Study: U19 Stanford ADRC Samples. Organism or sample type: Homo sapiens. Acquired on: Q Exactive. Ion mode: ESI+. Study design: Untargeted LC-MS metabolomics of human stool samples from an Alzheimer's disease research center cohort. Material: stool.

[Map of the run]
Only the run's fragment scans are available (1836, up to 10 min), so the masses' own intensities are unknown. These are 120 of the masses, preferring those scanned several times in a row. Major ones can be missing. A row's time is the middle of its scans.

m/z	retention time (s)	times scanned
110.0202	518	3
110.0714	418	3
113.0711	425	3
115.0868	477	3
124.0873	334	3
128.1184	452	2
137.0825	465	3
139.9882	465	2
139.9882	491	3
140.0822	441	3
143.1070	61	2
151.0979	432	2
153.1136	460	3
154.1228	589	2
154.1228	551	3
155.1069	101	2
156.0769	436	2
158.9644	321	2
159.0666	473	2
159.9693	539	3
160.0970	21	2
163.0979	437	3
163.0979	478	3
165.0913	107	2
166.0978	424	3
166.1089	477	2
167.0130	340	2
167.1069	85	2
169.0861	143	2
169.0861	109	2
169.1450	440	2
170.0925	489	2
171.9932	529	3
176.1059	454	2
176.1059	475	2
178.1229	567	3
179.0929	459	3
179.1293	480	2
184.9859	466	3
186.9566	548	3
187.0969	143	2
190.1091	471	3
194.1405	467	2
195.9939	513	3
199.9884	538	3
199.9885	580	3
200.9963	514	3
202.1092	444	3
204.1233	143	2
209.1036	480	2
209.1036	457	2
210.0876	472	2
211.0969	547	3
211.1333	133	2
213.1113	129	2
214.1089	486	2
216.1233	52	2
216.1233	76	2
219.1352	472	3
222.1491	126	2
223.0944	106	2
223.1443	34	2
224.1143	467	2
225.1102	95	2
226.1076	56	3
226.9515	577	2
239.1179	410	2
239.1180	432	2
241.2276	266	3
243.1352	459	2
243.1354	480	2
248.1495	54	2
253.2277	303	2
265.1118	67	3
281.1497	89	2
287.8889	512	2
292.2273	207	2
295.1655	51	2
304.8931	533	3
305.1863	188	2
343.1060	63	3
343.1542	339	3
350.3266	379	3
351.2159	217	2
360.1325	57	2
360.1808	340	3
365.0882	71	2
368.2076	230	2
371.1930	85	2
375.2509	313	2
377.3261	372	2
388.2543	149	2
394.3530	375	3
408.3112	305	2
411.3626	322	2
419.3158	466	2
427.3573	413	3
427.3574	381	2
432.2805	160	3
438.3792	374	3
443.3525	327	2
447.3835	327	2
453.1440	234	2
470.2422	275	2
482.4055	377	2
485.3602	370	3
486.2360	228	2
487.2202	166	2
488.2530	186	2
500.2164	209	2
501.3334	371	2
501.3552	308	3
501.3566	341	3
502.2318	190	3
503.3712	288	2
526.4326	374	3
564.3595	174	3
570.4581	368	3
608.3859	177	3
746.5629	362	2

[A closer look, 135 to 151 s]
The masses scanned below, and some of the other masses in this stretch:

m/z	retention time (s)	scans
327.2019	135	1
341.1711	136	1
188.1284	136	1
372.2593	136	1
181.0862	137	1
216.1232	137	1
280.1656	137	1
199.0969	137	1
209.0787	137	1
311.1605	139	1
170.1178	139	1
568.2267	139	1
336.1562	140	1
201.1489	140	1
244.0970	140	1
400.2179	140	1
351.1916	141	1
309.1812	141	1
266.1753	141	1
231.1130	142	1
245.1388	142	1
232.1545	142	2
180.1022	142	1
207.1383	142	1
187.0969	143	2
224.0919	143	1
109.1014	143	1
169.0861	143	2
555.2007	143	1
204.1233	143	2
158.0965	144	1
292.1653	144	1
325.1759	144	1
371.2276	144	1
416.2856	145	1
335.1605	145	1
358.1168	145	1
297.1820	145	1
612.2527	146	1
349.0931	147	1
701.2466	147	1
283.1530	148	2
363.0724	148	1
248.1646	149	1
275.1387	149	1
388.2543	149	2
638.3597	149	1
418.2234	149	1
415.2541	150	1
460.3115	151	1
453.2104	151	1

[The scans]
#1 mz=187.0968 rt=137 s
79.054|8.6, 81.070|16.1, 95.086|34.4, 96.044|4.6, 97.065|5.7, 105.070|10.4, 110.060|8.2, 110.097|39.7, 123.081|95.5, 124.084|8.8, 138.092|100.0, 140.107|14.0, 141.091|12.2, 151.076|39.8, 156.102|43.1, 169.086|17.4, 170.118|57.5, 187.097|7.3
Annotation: C9H15O4+; most likely C9H14O4 as [M+H]+. No structure assigned. Much of the strong signal is not assigned to this ion.

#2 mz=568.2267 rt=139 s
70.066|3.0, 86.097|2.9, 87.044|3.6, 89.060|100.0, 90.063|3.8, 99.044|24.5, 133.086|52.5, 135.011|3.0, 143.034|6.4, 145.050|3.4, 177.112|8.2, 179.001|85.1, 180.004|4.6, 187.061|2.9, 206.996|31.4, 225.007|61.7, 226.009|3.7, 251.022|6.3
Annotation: Fragments with one fitting formula: 143.034 C6H7O4+, 133.086 C6H13O3+, 99.044 C5H7O2+, 89.060 C4H9O2+.

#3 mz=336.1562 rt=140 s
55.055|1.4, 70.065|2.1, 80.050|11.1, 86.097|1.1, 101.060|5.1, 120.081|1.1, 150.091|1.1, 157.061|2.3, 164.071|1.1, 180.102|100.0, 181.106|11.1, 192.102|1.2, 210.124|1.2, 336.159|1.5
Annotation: C16H22N3O5+; most likely C16H21N3O5 as [M+H]+. No structure assigned. A better scan would help confirm this.
Fragment ions: 336.159 = C16H22N3O5+ (precursor); 180.102 = C10H14NO2+ loss of C6H8N2O3; 101.060 = C5H9O2+; 80.050 = C5H6N+

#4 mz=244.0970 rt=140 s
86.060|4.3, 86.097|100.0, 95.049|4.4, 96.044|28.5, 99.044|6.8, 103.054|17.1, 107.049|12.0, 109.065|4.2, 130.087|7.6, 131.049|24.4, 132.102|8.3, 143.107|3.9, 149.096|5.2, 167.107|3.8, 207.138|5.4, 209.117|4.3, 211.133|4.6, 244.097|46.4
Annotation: Tentative composition C14H14NO3+.

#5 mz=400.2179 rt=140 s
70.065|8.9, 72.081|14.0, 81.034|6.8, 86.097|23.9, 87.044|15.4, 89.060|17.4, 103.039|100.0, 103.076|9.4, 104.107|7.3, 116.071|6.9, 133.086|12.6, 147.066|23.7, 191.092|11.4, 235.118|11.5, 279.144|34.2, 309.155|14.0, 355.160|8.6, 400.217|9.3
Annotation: Tentative composition C16H34NO10+.
Fragment ions: 400.217 = C16H34NO10+ (precursor); 355.160 = C14H27O10+ loss of C2H7N; 309.155 = C13H25O8+ loss of C3H9NO2; 279.144 = C12H23O7+ loss of C4H11NO3; 235.118 = C10H19O6+ loss of C6H15NO4; 191.092 = C8H15O5+; 147.066 = C6H11O4+; 133.086 = C6H13O3+; 103.076 = C5H11O2+; 103.039 = C4H7O3+; 89.060 = C4H9O2+; 87.044 = C4H7O2+; 81.034 = C5H5O+

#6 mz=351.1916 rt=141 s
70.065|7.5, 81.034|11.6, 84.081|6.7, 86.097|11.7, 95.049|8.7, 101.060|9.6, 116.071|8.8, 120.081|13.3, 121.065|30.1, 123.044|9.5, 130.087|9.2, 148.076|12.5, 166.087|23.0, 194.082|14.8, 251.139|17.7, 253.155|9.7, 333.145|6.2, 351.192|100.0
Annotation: Composition C18H27N2O5+; not identified further.
Fragment ions: 351.192 = C18H27N2O5+ (precursor); 253.155 = C13H21N2O3+ loss of C5H6O2; 251.139 = C13H19N2O3+ loss of C5H8O2; 194.082 = C10H12NO3+ loss of C8H15NO2; 166.087 = C9H12NO2+ loss of C9H15NO3; 148.076 = C9H10NO+; 130.087 = C6H12NO2+; 123.044 = C7H7O2+; 121.065 = C8H9O+; 120.081 = C8H10N+; 116.071 = C5H10NO2+; 101.060 = C5H9O2+; 95.049 = C6H7O+; 86.097 = C5H12N+; 84.081 = C5H10N+; 81.034 = C5H5O+; 70.065 = C4H8N+

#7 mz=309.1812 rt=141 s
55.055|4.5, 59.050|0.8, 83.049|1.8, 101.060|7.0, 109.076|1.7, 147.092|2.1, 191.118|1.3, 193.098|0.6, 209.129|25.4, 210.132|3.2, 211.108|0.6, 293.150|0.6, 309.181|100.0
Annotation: Tentative composition C16H25N2O4+.
Fragment ions: 309.181 = C16H25N2O4+ (precursor); 209.129 = C11H17N2O2+ loss of C5H8O2; 191.118 = C11H15N2O+ loss of C5H10O3; 147.092 = C9H11N2+ loss of C7H14O4; 109.076 = C6H9N2+; 101.060 = C5H9O2+; 83.049 = C5H7O+; 55.055 = C4H7+

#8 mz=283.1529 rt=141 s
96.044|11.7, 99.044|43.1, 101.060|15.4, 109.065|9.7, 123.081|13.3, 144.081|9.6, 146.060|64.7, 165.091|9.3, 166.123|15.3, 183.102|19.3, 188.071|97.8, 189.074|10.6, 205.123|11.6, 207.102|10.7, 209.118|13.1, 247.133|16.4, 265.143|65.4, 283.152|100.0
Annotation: Tentative composition C13H24NaO5+. A better scan would help confirm this.

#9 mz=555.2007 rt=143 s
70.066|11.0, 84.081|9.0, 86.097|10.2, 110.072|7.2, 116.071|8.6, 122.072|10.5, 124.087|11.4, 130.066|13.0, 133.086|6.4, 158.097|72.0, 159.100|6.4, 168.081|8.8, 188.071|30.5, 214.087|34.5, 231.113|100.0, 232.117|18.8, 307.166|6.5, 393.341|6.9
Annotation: Fragments with one fitting formula: 158.097 C11H12N+, 133.086 C6H13O3+, 130.066 C9H8N+, 124.087 C6H10N3+, 122.072 C6H8N3+, 116.071 C5H10NO2+, 110.072 C5H8N3+, 86.097 C5H12N+, 84.081 C5H10N+, 70.066 C4H8N+.

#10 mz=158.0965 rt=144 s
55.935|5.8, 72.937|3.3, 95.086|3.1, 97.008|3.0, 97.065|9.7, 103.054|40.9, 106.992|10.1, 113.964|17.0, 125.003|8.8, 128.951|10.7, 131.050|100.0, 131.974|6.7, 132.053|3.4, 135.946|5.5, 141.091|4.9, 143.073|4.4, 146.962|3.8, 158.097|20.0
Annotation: Tentative composition C11H12N+. May be an in-source fragment. Much of the strong signal is not assigned to this ion.

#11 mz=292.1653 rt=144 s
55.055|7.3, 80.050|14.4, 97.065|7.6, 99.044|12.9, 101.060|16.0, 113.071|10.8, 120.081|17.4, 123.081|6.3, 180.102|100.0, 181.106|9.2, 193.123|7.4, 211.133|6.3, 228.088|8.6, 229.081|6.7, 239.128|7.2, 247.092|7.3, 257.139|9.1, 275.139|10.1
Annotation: Neutral losses: NH3 to 275.139. Formula candidates: C15H22N3O3+ 0.80. Under C15H22N3O3+: fragment formulas: 275.139 C15H19N2O3+, 211.133 C12H19O3+, 193.123 C12H17O2+, 180.102 C10H14NO2+, 123.081 C8H11O+, 120.081 C8H10N+, 113.071 C5H9N2O+, 101.060 C5H9O2+, 99.044 C5H7O2+, 97.065 C6H9O+, 80.050 C5H6N+, 55.055 C4H7+.

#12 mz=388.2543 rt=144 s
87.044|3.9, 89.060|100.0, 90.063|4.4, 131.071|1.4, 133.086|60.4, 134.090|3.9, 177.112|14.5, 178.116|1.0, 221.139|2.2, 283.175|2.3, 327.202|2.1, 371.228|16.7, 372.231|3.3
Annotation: C16H34O9, seen as [M+NH4]+; assigned to Octaethylene glycol, OCCOCCOCCOCCOCCOCCOCCOCCO. Likely class: Organooxygen compounds.
Possible structures for C16H34O9 [M+NH4]+ (probability): Octaethylene glycol, OCCOCCOCCOCCOCCOCCOCCOCCO (90%); none of these (10%)
Fragment ions: 371.228 = C16H35O9+ loss of NH3; 177.112 = C8H17O4+ (piece *CCOCCOCCOCCO); 133.086 = C6H13O3+ (piece *CCOCCOCCO); 89.060 = C4H9O2+ (piece *CCOCCO)

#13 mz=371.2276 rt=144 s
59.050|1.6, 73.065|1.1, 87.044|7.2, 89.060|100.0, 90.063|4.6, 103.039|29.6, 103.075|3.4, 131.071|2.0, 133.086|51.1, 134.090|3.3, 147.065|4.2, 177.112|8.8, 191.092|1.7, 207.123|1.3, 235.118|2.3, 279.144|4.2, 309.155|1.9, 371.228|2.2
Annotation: Elutes with scan 12, and together they fit one molecule, C16H34O9, as [M+NH4]+ there and [M+H]+ here. That would make the ion C16H35O9+.
Fragment ions: 371.228 = C16H35O9+ (precursor); 177.112 = C8H17O4+ loss of C8H18O5; 147.065 = C6H11O4+; 133.086 = C6H13O3+; 103.039 = C4H7O3+; 89.060 = C4H9O2+; 87.044 = C4H7O2+

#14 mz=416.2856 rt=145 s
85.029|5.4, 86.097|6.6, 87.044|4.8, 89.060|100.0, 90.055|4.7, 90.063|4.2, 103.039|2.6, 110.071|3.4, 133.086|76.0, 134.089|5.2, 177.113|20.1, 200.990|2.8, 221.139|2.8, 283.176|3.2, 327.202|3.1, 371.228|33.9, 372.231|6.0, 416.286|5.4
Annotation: C18H42NO9+; most likely C18H38O9 as [M+NH4]+. No structure assigned. Likely class: Organooxygen compounds.
Possible structures for C18H38O9 [M+NH4]+ (probability): 3,6,9,12,15,18,21,24-octaoxahexacosan-1-ol, CCOCCOCCOCCOCCOCCOCCOCCOCCO (41%); none of these (59%)
Fragment ions: 416.286 = C18H42NO9+ (precursor); 371.228 = C16H35O9+ loss of C2H7N; 177.113 = C8H17O4+; 133.086 = C6H13O3+; 89.060 = C4H9O2+; 87.044 = C4H7O2+; 85.029 = C4H5O2+

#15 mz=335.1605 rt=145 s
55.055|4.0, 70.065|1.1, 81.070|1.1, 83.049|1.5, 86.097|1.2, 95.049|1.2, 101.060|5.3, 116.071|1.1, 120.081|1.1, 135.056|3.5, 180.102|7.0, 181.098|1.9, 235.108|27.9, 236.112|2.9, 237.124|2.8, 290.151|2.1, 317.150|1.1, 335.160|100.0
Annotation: Tentative composition C17H23N2O5+. A better scan would help confirm this.
Fragment ions: 335.160 = C17H23N2O5+ (precursor); 317.150 = C17H21N2O4+ loss of H2O; 237.124 = C12H17N2O3+ loss of C5H6O2; 235.108 = C12H15N2O3+ loss of C5H8O2; 181.098 = C9H13N2O2+ loss of C8H10O3; 180.102 = C10H14NO2+ loss of C7H9NO3; 135.056 = C7H7N2O+; 120.081 = C8H10N+; 116.071 = C5H10NO2+; 101.060 = C5H9O2+; 95.049 = C6H7O+; 86.097 = C5H12N+; 83.049 = C5H7O+; 55.055 = C4H7+

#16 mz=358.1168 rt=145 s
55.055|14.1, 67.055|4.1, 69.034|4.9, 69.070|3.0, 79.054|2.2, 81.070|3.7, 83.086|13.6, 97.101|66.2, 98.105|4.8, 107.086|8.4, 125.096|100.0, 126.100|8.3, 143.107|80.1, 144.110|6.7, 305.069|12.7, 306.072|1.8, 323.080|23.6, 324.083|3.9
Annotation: C12H24NO9S+; most likely C12H20O9S as [M+NH4]+. No structure assigned. Another ion of the same compound would help confirm this.
Fragment ions: 323.080 = C12H19O8S+ loss of H2O + NH3; 305.069 = C12H17O7S+ loss of 2 H2O + NH3; 143.107 = C8H15O2+; 125.096 = C8H13O+; 107.086 = C8H11+; 97.101 = C7H13+; 83.086 = C6H11+; 69.034 = C4H5O+; 67.055 = C5H7+; 55.055 = C4H7+

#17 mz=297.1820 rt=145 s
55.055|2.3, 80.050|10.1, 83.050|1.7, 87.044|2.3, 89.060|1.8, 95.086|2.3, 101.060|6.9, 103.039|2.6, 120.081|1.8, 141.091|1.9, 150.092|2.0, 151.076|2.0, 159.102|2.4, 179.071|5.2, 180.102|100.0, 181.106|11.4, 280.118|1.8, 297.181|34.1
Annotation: Tentative composition C15H25N2O4+. A better scan would help confirm this.
Fragment ions: 297.181 = C15H25N2O4+ (precursor); 180.102 = C10H14NO2+ loss of C5H11NO2; 179.071 = C10H11O3+ loss of C5H14N2O; 101.060 = C5H9O2+ loss of C10H16N2O2; 80.050 = C5H6N+

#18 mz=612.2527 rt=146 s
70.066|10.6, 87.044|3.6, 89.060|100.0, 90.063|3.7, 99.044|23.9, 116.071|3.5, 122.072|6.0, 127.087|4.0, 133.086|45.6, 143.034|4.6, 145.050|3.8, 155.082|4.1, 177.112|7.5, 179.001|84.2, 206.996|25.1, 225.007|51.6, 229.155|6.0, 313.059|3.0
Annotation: Fragments with one fitting formula: 133.086 C6H13O3+, 122.072 C6H8N3+, 99.044 C5H7O2+, 89.060 C4H9O2+, 70.066 C4H8N+.

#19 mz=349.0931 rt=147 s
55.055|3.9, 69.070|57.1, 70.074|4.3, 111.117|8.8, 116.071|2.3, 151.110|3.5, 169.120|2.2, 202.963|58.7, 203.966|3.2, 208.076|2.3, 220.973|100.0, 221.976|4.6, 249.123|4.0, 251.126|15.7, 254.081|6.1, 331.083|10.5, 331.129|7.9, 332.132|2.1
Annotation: C12H22NaO8S+; most likely C12H22O8S as [M+Na]+. No structure assigned.
Fragment ions: 331.083 = C12H20NaO7S+ loss of H2O; 251.126 = C12H20NaO4+ loss of H2O4S; 220.973 = C4H6NaO7S+ loss of C8H16O; 202.963 = C4H4NaO6S+ loss of C8H18O2; 111.117 = C8H15+; 69.070 = C5H9+

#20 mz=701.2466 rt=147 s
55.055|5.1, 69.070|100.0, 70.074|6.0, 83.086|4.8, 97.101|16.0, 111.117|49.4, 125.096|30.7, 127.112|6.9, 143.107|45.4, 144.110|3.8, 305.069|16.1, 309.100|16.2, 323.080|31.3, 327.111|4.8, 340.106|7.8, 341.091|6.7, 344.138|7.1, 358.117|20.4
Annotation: Fragments with one fitting formula: 143.107 C8H15O2+, 127.112 C8H15O+, 125.096 C8H13O+, 111.117 C8H15+, 97.101 C7H13+, 69.070 C5H9+, 55.055 C4H7+.

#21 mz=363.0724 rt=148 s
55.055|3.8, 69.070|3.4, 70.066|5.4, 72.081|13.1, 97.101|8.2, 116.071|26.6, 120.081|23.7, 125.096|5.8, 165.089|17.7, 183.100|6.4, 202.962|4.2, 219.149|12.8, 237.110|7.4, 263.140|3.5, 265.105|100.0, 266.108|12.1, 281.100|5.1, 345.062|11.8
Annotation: Appears at about the same time as scan 16, and together they fit one molecule, C12H20O9S, as [M+NH4]+ there and [M+Na]+ here. Without that clue: Neutral losses: H2O to 345.062. Fragments with one fitting formula: 125.096 C8H13O+, 120.081 C8H10N+, 116.071 C5H10NO2+, 97.101 C7H13+, 72.081 C4H10N+, 70.066 C4H8N+.

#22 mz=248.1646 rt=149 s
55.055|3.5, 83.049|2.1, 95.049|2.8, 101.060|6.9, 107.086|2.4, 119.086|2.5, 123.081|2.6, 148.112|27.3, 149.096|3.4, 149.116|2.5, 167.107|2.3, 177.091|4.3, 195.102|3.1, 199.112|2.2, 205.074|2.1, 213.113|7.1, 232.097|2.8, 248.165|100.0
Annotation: Tentative composition C15H22NO2+.
Fragment ions: 248.165 = C15H22NO2+ (precursor); 199.112 = C14H15O+; 177.091 = C11H13O2+ loss of C4H9N; 167.107 = C10H15O2+ loss of C5H7N; 149.096 = C10H13O+ loss of C5H9NO; 148.112 = C10H14N+ loss of C5H8O2; 123.081 = C8H11O+ loss of C7H11NO; 119.086 = C9H11+ loss of C6H11NO2; 107.086 = C8H11+ loss of C7H11NO2; 101.060 = C5H9O2+ loss of C10H13N; 95.049 = C6H7O+ loss of C9H15NO; 83.049 = C5H7O+ loss of C10H15NO; 55.055 = C4H7+ loss of C11H15NO2

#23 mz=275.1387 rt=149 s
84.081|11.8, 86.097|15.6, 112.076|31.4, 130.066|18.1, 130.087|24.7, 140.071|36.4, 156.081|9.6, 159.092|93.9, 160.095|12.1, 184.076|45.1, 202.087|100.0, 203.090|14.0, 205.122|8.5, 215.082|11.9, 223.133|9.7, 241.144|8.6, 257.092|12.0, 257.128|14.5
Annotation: Neutral losses: H2O to 257.128, C3H9NO2 to 184.076. Formula candidates: C15H19N2O3+ 0.86. Top candidate: [M+H]+ of C15H18N2O3. Under C15H19N2O3+: assigned product ions: 257.128 C15H17N2O2+, 215.082 C12H11N2O2+, 205.122 C13H17O2+, 202.087 C12H12NO2+, 184.076 C12H10NO+, 159.092 C10H11N2+, 156.081 C11H10N+, 140.071 C7H10NO2+, 130.087 C6H12NO2+, 130.066 C9H8N+, 112.076 C6H10NO+, 86.097 C5H12N+, 84.081 C5H10N+.

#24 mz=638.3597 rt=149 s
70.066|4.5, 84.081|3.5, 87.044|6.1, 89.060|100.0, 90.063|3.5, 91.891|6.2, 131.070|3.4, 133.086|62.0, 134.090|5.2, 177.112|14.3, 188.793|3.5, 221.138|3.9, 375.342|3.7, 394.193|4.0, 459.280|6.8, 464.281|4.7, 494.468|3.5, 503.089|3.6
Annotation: C26H56NO16+; most likely C26H52O16 as [M+NH4]+. No structure assigned. Likely class: Organooxygen compounds.
Possible structures for C26H52O16 [M+NH4]+ (probability): OCCOCCOCCOCCOCCOCCOCCOCCOCCOCCOC1OC(CO)C(O)C(O)C1O (in silico) (18%); OCCOCCOCCOCCOCCOCCOCCOCCOCCOCCOCC1OC(O)C(O)C(O)C1O (4%); none of these (78%)
Fragment ions: 459.280 = C20H43O11+ loss of C6H13NO5; 177.112 = C8H17O4+; 133.086 = C6H13O3+; 89.060 = C4H9O2+; 87.044 = C4H7O2+

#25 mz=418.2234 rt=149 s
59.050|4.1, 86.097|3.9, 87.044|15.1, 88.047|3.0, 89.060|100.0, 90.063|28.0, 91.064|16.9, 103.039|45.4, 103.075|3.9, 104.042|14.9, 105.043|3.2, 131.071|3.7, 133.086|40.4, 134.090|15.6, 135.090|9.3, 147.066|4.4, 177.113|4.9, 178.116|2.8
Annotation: Fragments with one fitting formula: 133.086 C6H13O3+, 103.039 C4H7O3+, 89.060 C4H9O2+, 87.044 C4H7O2+. Formula candidates: C23H32NO6+ 0.17.

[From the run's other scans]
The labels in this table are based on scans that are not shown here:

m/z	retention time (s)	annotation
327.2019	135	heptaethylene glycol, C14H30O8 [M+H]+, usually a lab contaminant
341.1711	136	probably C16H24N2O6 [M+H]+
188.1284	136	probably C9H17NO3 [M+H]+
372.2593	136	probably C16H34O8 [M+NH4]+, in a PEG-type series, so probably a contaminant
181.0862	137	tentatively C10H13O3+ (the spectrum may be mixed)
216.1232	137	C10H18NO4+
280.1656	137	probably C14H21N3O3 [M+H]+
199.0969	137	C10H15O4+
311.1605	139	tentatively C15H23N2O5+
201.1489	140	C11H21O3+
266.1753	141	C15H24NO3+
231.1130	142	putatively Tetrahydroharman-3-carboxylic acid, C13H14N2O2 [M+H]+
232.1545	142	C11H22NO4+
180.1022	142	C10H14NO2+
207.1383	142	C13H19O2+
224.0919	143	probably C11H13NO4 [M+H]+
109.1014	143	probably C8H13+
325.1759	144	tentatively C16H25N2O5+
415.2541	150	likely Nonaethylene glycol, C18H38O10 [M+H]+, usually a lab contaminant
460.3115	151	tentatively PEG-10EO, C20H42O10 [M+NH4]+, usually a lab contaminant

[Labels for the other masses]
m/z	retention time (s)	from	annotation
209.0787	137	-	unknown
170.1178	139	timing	probably [M+H-H2O]+ of the molecule that gives 188.1284 (C9H17NO3)
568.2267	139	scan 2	unknown
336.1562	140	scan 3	probably C16H21N3O5 [M+H]+
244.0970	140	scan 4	tentatively C14H14NO3+
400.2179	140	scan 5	tentatively C16H34NO10+
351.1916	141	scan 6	C18H27N2O5+
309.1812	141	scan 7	tentatively C16H25N2O4+
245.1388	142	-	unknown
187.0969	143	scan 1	probably C9H14O4 [M+H]+ (the spectrum may be mixed)
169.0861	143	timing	probably [M+H-H2O]+ of the molecule that gives 187.0969 (C9H14O4)
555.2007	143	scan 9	unknown
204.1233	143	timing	probably [M+NH4]+ of the molecule that gives 187.0969 (C9H14O4)
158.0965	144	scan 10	tentatively C11H12N+ (the spectrum may be mixed)
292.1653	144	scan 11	unknown
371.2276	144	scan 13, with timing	probably [M+H]+ of the molecule that gives 388.2543 (Octaethylene glycol), usually a lab contaminant
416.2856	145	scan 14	probably C18H38O9 [M+NH4]+, in a PEG-type series, so probably a contaminant
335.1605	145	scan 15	tentatively C17H23N2O5+
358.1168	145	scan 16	probably C12H20O9S [M+NH4]+
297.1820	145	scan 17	tentatively C15H25N2O4+
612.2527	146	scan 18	unknown
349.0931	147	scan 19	probably C12H22O8S [M+Na]+
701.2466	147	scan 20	unknown
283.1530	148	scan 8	tentatively C13H24NaO5+
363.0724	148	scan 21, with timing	probably [M+Na]+ of the molecule that gives 358.1168 (C12H20O9S)
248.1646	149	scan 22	tentatively C15H22NO2+
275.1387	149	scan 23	unknown
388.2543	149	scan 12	Octaethylene glycol, C16H34O9 [M+NH4]+, usually a lab contaminant
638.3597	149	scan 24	probably C26H52O16 [M+NH4]+
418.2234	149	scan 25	unknown
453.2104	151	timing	probably [M+K]+ of the molecule that gives 415.2541 (likely Nonaethylene glycol), usually a lab contaminant

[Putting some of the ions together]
- At 136 s, 2 masses probably come from one molecule, C9H17NO3: 188.1284 [M+H]+ and 170.1178 [M+H-H2O]+.
- At 143 s, 3 masses probably come from one molecule, C9H14O4: 187.0969 [M+H]+, 204.1233 [M+NH4]+ and 169.0861 [M+H-H2O]+.
- At 145 s, 2 masses probably come from one molecule, C12H20O9S: 358.1168 [M+NH4]+ and 363.0724 [M+Na]+.
- At 149 s, 2 masses probably come from one molecule, Octaethylene glycol (C16H34O9), usually a lab contaminant: 388.2543 [M+NH4]+ and 371.2276 [M+H]+.
- At 150 s, 2 masses probably come from one molecule, likely Nonaethylene glycol (C18H38O10), usually a lab contaminant: 415.2541 [M+H]+ and 453.2104 [M+K]+.